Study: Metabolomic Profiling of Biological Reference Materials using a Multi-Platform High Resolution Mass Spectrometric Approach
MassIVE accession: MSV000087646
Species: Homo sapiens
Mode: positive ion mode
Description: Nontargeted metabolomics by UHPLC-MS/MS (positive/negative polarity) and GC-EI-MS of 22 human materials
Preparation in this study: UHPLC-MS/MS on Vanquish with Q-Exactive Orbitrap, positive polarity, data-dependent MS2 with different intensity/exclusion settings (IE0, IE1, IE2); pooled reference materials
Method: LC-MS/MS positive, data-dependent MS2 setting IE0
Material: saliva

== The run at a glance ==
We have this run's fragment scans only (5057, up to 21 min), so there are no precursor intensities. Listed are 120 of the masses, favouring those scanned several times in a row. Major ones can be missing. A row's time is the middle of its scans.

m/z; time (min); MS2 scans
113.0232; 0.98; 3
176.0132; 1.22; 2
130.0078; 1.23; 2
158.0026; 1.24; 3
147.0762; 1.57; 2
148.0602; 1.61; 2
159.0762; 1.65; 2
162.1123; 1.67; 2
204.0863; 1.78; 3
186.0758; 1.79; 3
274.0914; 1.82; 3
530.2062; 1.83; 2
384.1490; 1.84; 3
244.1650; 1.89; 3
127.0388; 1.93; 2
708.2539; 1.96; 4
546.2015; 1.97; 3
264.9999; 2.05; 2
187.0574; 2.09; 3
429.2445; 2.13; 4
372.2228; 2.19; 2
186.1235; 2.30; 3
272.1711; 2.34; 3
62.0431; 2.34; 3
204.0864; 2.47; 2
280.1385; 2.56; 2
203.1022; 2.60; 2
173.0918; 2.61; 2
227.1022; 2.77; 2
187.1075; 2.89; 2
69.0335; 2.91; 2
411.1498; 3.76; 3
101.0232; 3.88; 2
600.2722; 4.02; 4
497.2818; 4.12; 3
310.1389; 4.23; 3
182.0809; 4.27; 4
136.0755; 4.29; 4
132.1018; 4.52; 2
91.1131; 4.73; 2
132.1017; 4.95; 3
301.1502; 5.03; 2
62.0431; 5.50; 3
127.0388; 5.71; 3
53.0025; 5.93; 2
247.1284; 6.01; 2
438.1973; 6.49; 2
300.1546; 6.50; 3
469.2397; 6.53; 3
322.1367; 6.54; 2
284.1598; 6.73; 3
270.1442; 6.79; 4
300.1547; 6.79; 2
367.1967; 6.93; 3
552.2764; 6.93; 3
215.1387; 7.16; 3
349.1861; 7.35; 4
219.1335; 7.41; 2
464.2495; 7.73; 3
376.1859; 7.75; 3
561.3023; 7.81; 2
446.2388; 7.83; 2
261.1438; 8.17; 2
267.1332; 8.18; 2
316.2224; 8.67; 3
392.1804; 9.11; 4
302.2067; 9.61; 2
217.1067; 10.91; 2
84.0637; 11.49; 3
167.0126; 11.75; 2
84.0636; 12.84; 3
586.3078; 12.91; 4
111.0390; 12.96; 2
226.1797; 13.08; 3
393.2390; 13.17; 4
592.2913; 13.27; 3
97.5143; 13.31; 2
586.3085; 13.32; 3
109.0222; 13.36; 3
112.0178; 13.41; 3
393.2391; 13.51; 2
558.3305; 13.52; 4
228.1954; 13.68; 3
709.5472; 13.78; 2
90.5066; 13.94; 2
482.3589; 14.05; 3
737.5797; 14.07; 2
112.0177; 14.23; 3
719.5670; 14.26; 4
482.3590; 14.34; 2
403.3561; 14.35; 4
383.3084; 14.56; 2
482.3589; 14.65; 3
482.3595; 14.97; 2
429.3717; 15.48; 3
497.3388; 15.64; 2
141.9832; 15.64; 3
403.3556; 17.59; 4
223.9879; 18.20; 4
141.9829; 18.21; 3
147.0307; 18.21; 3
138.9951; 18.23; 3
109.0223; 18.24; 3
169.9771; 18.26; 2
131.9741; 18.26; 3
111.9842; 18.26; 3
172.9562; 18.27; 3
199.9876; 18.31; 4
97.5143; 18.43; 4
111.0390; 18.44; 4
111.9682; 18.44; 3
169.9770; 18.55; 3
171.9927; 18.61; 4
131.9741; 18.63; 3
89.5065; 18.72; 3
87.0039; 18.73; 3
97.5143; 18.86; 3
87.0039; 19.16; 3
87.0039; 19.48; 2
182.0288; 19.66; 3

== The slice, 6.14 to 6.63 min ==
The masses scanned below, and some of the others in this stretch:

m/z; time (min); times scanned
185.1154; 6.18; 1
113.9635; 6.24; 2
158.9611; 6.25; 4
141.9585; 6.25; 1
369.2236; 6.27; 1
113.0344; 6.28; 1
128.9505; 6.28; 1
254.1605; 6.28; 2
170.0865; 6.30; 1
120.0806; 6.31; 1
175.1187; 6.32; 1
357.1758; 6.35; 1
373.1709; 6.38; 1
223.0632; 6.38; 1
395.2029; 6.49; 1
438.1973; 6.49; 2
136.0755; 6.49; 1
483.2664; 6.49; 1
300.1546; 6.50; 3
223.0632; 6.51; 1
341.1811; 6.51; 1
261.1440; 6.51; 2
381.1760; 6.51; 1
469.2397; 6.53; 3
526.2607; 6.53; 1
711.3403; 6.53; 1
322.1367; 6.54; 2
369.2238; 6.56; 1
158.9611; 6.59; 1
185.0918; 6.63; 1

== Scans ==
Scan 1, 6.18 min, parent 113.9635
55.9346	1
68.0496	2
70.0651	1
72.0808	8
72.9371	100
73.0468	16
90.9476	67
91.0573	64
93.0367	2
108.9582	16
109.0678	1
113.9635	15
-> Likely iron adduct ion: FeC2H4NO+.

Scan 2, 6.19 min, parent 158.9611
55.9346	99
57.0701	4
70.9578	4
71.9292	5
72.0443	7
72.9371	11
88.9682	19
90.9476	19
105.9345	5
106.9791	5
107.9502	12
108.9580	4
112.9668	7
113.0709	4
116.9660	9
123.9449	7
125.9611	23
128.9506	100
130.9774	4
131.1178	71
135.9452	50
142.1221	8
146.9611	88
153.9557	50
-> Likely inorganic or metal-containing ion.

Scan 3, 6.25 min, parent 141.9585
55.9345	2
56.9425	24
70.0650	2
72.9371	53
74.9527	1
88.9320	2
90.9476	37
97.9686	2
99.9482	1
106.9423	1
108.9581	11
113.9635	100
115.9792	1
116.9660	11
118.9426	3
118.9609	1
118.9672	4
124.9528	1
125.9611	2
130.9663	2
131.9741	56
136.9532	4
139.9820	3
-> Likely inorganic or metal-containing ion.

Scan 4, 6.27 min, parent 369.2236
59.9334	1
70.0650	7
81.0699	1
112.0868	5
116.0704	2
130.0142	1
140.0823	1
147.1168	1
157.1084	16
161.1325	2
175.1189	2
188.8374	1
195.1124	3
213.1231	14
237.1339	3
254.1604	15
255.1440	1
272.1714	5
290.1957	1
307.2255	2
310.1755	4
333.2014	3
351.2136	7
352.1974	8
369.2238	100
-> [M+H]+ of C16H28N6O4; probably H-arg-pro-pro-oh sulfate salt, NC(N)=NCCCC(N)C(=O)N1CCCC1C(=O)N1CCCC1C(=O)O or a near isomer. Class: Polypeptides.
Annotated peaks: m/z 369.2238 C16H29N6O4+ (precursor) | m/z 352.1974 C16H26N5O4+ | m/z 351.2136 C16H27N6O3+ | m/z 310.1755 C15H24N3O4+ | m/z 272.1714 C11H22N5O3+ | m/z 255.1440 C11H19N4O3+ | m/z 254.1604 C11H20N5O2+ | m/z 237.1339 C11H17N4O2+ | m/z 213.1231 C10H17N2O3+ | m/z 195.1124 C10H15N2O2+ | m/z 175.1189 C6H15N4O2+ | m/z 161.1325 C12H17+ | m/z 157.1084 C6H13N4O+ | m/z 147.1168 C11H15+ | m/z 140.0823 C6H10N3O+ | m/z 116.0704 C5H10NO2+ | m/z 112.0868 C5H10N3+ | m/z 81.0699 C6H9+ | m/z 70.0650 C4H8N+

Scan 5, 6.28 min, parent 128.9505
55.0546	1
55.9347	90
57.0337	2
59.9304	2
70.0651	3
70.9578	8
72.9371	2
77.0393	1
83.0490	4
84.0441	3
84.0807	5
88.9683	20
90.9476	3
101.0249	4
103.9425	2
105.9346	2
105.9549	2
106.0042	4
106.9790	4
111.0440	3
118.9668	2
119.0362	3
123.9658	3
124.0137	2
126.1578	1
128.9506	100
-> Likely inorganic or metal-containing ion.

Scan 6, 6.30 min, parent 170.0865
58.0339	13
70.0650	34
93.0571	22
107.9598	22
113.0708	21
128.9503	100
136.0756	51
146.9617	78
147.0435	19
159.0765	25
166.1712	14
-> Not annotated.

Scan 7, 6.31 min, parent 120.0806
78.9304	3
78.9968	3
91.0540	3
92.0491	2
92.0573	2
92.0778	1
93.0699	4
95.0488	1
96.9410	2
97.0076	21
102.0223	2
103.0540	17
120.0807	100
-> Ion formula C8H10N+; adduct and structure open.

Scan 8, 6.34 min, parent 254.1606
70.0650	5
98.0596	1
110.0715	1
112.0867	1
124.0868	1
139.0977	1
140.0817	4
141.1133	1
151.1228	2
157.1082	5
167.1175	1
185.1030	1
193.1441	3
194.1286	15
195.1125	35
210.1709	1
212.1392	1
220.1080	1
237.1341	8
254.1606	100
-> Tentatively Verpacamide A, NC(N)=NCCCC1NC(=O)C2CCCN2C1=O or a related isomer (C11H19N5O2, [M+H]+). Class: Carboxylic acids and derivatives.
Annotated peaks: m/z 254.1606 C11H20N5O2+ (precursor) | m/z 237.1341 C11H17N4O2+ | m/z 195.1125 C10H15N2O2+ | m/z 194.1286 C10H16N3O+ | m/z 193.1441 C10H17N4+ | m/z 157.1082 C6H13N4O+ | m/z 151.1228 C9H15N2+ | m/z 140.0817 C6H10N3O+ | m/z 70.0650 C4H8N+

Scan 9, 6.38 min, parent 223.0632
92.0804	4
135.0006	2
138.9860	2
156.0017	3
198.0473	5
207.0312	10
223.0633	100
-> Likely siloxane background ion.

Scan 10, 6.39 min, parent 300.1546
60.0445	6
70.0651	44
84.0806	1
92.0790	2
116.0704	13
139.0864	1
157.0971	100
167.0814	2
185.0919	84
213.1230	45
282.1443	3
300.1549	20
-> [M+H]+ of C13H21N3O5; probably Ser-Pro-Pro, NC(CO)C(=O)N1CCCC1C(=O)N1CCCC1C(=O)O or a near isomer. Class: Polypeptides.
Annotated peaks: m/z 300.1549 C13H22N3O5+ (precursor) | m/z 213.1230 C10H17N2O3+ | m/z 185.0919 C8H13N2O3+ | m/z 157.0971 C7H13N2O2+ | m/z 116.0704 C5H10NO2+ | m/z 70.0651 C4H8N+ | m/z 60.0445 C2H6NO+

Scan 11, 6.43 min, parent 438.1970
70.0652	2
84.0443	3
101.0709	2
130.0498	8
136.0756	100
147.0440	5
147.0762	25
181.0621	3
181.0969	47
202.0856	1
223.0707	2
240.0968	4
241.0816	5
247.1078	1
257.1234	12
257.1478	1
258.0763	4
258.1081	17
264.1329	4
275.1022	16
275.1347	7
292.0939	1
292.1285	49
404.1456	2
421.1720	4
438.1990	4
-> Tentatively Tyr-Gln-Gln, NC(=O)CCC(NC(=O)C(CCC(N)=O)NC(=O)C(N)Cc1ccc(O)cc1)C(=O)O or a related isomer (C19H27N5O7, [M+H]+). Class: Polypeptides.
Annotated peaks: m/z 438.1990 C19H28N5O7+ (precursor) | m/z 421.1720 C19H25N4O7+ | m/z 292.1285 C14H18N3O4+ | m/z 275.1347 C10H19N4O5+ | m/z 275.1022 C14H15N2O4+ | m/z 258.1081 C10H16N3O5+ | m/z 258.0763 C14H12NO4+ | m/z 257.1234 C10H17N4O4+ | m/z 241.0816 C10H13N2O5+ | m/z 181.0969 C9H13N2O2+ | m/z 147.0762 C5H11N2O3+ | m/z 147.0440 C9H7O2+ | m/z 136.0756 C8H10NO+ | m/z 130.0498 C5H8NO3+

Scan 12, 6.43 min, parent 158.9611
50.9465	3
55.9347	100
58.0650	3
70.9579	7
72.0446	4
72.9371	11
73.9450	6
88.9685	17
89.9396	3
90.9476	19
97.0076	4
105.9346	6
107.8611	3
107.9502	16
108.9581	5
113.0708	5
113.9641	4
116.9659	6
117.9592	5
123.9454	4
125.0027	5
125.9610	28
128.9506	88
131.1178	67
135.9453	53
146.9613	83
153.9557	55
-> Likely inorganic or metal-containing ion.

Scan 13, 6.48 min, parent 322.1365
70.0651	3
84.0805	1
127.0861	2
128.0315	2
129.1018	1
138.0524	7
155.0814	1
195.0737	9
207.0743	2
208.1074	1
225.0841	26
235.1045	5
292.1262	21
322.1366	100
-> Comes out with scan 10, and together they fit one molecule, C13H21N3O5, as [M+H]+ there and [M+Na]+ here. [M+Na]+ of C13H21N3O5; probably Ser-Pro-Pro, NC(CO)C(=O)N1CCCC1C(=O)N1CCCC1C(=O)O or a near isomer.
Annotated peaks: m/z 322.1366 C13H21N3NaO5+ (precursor) | m/z 292.1262 C12H19N3NaO4+ | m/z 235.1045 C10H16N2NaO3+ | m/z 225.0841 C8H14N2NaO4+ | m/z 207.0743 C8H12N2NaO3+ | m/z 195.0737 C7H12N2NaO3+ | m/z 138.0524 C5H9NNaO2+ | m/z 128.0315 C3H7NNaO3+ | m/z 127.0861 C6H11N2O+ | m/z 70.0651 C4H8N+

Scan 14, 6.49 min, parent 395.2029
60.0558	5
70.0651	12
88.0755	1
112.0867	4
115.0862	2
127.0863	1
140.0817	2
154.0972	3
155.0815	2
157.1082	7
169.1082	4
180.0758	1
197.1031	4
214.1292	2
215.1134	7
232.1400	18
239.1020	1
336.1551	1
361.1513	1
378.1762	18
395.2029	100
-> Tentatively Arg-Gly-Tyr, NC(N)=NCCCC(N)C(=O)NCC(=O)NC(Cc1ccc(O)cc1)C(=O)O or a related isomer (C17H26N6O5, [M+H]+).
Annotated peaks: m/z 395.2029 C17H27N6O5+ (precursor) | m/z 378.1762 C17H24N5O5+ | m/z 336.1551 C16H22N3O5+ | m/z 239.1020 C11H15N2O4+ | m/z 232.1400 C8H18N5O3+ | m/z 215.1134 C8H15N4O3+ | m/z 214.1292 C8H16N5O2+ | m/z 197.1031 C8H13N4O2+ | m/z 180.0758 C8H10N3O2+ | m/z 169.1082 C7H13N4O+ | m/z 157.1082 C6H13N4O+ | m/z 155.0815 C7H11N2O2+ | m/z 154.0972 C7H12N3O+ | m/z 140.0817 C6H10N3O+ | m/z 115.0862 C5H11N2O+ | m/z 112.0867 C5H10N3+ | m/z 70.0651 C4H8N+

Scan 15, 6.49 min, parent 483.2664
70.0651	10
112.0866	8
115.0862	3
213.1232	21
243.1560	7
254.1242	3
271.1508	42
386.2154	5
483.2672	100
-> Tentative formulas, best first: C20H35N8O6+, score 0.11. Low-mass fragments fit 115.0862 C5H11N2O+, 112.0866 C5H10N3+, 70.0651 C4H8N+. Commonly read as 70.0651 (proline immonium), though other structures fit.

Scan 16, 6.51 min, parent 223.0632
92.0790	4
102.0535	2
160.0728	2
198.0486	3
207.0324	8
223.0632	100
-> Likely siloxane background ion. This scan alone may not settle the call.

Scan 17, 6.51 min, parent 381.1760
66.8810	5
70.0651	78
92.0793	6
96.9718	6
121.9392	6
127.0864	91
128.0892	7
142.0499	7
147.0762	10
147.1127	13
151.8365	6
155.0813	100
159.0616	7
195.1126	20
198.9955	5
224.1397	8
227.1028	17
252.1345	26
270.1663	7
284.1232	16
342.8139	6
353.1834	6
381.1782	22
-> Ion formula probably C17H25N4O6+.
Annotated peaks: m/z 381.1782 C17H25N4O6+ (precursor) | m/z 284.1232 C12H18N3O5+ | m/z 252.1345 C12H18N3O3+ | m/z 227.1028 C10H15N2O4+ | m/z 224.1397 C11H18N3O2+ | m/z 195.1126 C10H15N2O2+ | m/z 155.0813 C7H11N2O2+ | m/z 147.1127 C6H15N2O2+ | m/z 147.0762 C5H11N2O3+ | m/z 142.0499 C6H8NO3+ | m/z 127.0864 C6H11N2O+ | m/z 70.0651 C4H8N+

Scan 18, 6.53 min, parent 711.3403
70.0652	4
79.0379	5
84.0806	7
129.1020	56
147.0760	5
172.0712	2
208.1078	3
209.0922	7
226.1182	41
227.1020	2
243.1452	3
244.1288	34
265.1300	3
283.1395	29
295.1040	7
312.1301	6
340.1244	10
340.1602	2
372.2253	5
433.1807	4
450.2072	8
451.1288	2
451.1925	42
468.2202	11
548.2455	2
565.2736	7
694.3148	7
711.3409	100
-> Tentative formulas, best first: C37H51N4O8S+, score 0.23. Precursor loses NH3 to 694.3148. Low-mass fragments fit 147.0760 C5H11N2O3+, 129.1020 C6H13N2O+, 84.0806 C5H10N+, 70.0652 C4H8N+.

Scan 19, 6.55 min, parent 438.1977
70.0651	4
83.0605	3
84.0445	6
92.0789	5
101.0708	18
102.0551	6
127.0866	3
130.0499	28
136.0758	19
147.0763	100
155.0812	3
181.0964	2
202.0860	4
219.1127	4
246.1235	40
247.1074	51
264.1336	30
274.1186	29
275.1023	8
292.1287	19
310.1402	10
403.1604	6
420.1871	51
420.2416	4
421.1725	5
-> [M+H]+ of C19H27N5O7; probably Gln-Tyr-Gln, NC(=O)CCC(N)C(=O)NC(Cc1ccc(O)cc1)C(=O)NC(CCC(N)=O)C(=O)O or a near isomer. Class: Polypeptides.
Annotated peaks: m/z 421.1725 C19H25N4O7+ | m/z 420.1871 C19H26N5O6+ | m/z 403.1604 C19H23N4O6+ | m/z 310.1402 C14H20N3O5+ | m/z 292.1287 C14H18N3O4+ | m/z 275.1023 C14H15N2O4+ | m/z 274.1186 C14H16N3O3+ | m/z 264.1336 C13H18N3O3+ | m/z 247.1074 C13H15N2O3+ | m/z 246.1235 C13H16N3O2+ | m/z 219.1127 C12H15N2O2+ | m/z 147.0763 C5H11N2O3+ | m/z 136.0758 C8H10NO+ | m/z 130.0499 C5H8NO3+ | m/z 102.0551 C4H8NO2+ | m/z 101.0708 C4H9N2O+ | m/z 84.0445 C4H6NO+

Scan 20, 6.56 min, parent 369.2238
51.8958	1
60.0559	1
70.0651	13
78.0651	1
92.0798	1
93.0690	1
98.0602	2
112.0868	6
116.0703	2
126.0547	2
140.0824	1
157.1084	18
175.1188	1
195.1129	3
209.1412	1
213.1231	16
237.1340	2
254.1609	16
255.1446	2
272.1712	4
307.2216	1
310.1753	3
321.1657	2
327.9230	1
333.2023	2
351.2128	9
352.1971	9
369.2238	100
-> [M+H]+ of C16H28N6O4; probably H-arg-pro-pro-oh sulfate salt, NC(N)=NCCCC(N)C(=O)N1CCCC1C(=O)N1CCCC1C(=O)O or a near isomer. Class: Polypeptides.
Annotated peaks: m/z 369.2238 C16H29N6O4+ (precursor) | m/z 352.1971 C16H26N5O4+ | m/z 351.2128 C16H27N6O3+ | m/z 333.2023 C16H25N6O2+ | m/z 321.1657 C14H21N6O3+ | m/z 310.1753 C15H24N3O4+ | m/z 272.1712 C11H22N5O3+ | m/z 255.1446 C11H19N4O3+ | m/z 254.1609 C11H20N5O2+ | m/z 237.1340 C11H17N4O2+ | m/z 213.1231 C10H17N2O3+ | m/z 195.1129 C10H15N2O2+ | m/z 175.1188 C6H15N4O2+ | m/z 157.1084 C6H13N4O+ | m/z 140.0824 C6H10N3O+ | m/z 126.0547 C6H8NO2+ | m/z 116.0703 C5H10NO2+ | m/z 112.0868 C5H10N3+ | m/z 98.0602 C5H8NO+ | m/z 70.0651 C4H8N+

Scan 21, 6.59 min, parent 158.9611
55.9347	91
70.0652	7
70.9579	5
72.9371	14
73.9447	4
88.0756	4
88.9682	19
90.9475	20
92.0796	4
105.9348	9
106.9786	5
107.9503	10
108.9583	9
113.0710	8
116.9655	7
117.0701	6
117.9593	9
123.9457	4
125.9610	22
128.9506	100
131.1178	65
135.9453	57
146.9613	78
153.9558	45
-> Likely inorganic or metal-containing ion.

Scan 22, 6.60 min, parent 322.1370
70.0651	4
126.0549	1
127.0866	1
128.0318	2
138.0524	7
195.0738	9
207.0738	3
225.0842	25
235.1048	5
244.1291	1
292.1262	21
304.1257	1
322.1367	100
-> This mass peaks at the same time as that of scan 10, and the two masses fit one molecule, C13H21N3O5, as [M+H]+ there and [M+Na]+ here. [M+Na]+ of C13H21N3O5; probably Ser-Pro-Pro, NC(CO)C(=O)N1CCCC1C(=O)N1CCCC1C(=O)O or a near isomer.
Annotated peaks: m/z 322.1367 C13H21N3NaO5+ (precursor) | m/z 292.1262 C12H19N3NaO4+ | m/z 235.1048 C10H16N2NaO3+ | m/z 225.0842 C8H14N2NaO4+ | m/z 207.0738 C8H12N2NaO3+ | m/z 195.0738 C7H12N2NaO3+ | m/z 138.0524 C5H9NNaO2+ | m/z 128.0318 C3H7NNaO3+ | m/z 70.0651 C4H8N+

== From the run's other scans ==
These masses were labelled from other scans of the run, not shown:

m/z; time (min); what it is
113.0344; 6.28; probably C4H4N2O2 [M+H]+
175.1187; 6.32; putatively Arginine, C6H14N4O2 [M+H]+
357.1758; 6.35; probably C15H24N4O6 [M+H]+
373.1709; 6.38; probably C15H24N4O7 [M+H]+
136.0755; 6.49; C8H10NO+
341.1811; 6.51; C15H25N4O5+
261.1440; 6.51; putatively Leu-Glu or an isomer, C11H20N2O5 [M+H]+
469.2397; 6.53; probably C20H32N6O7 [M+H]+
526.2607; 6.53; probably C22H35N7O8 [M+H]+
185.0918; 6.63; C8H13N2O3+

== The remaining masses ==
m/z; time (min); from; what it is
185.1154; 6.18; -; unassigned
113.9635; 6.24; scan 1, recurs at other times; probably an iron adduct ion (perhaps background, or a peak's tail)
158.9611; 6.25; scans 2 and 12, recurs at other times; probably an inorganic or metal-containing ion (perhaps background, or a peak's tail)
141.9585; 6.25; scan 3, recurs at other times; probably an inorganic or metal-containing ion (perhaps background, or a peak's tail)
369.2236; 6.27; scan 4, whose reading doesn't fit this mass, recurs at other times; unassigned (perhaps background, or a peak's tail)
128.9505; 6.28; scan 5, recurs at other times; probably an inorganic or metal-containing ion (perhaps background, or a peak's tail)
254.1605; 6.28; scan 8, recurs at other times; tentatively Verpacamide A or an isomer, C11H19N5O2 [M+H]+ (perhaps background, or a peak's tail)
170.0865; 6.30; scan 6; unassigned
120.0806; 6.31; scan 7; probably C8H10N+
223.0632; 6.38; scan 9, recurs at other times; probably a siloxane background ion (perhaps background, or a peak's tail)
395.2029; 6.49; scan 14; tentatively Arg-Gly-Tyr or an isomer, C17H26N6O5 [M+H]+
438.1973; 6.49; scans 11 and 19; likely Gln-Tyr-Gln or an isomer, C19H27N5O7 [M+H]+
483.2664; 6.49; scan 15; unassigned
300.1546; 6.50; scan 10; likely Ser-Pro-Pro or an isomer, C13H21N3O5 [M+H]+
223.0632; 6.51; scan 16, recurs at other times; probably a siloxane background ion (perhaps background, or a peak's tail)
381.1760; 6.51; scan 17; tentatively C17H25N4O6+
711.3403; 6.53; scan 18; unassigned
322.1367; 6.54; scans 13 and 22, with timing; probably [M+Na]+ of the molecule that gives 300.1546 (likely Ser-Pro-Pro or an isomer)
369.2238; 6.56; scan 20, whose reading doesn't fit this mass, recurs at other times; unassigned (perhaps background, or a peak's tail)
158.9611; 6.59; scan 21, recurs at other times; probably an inorganic or metal-containing ion (perhaps background, or a peak's tail)

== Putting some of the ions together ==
- At 6.50 min, 2 masses probably come from one molecule, likely Ser-Pro-Pro or an isomer (C13H21N3O5): 300.1546 [M+H]+ and 322.1367 [M+Na]+.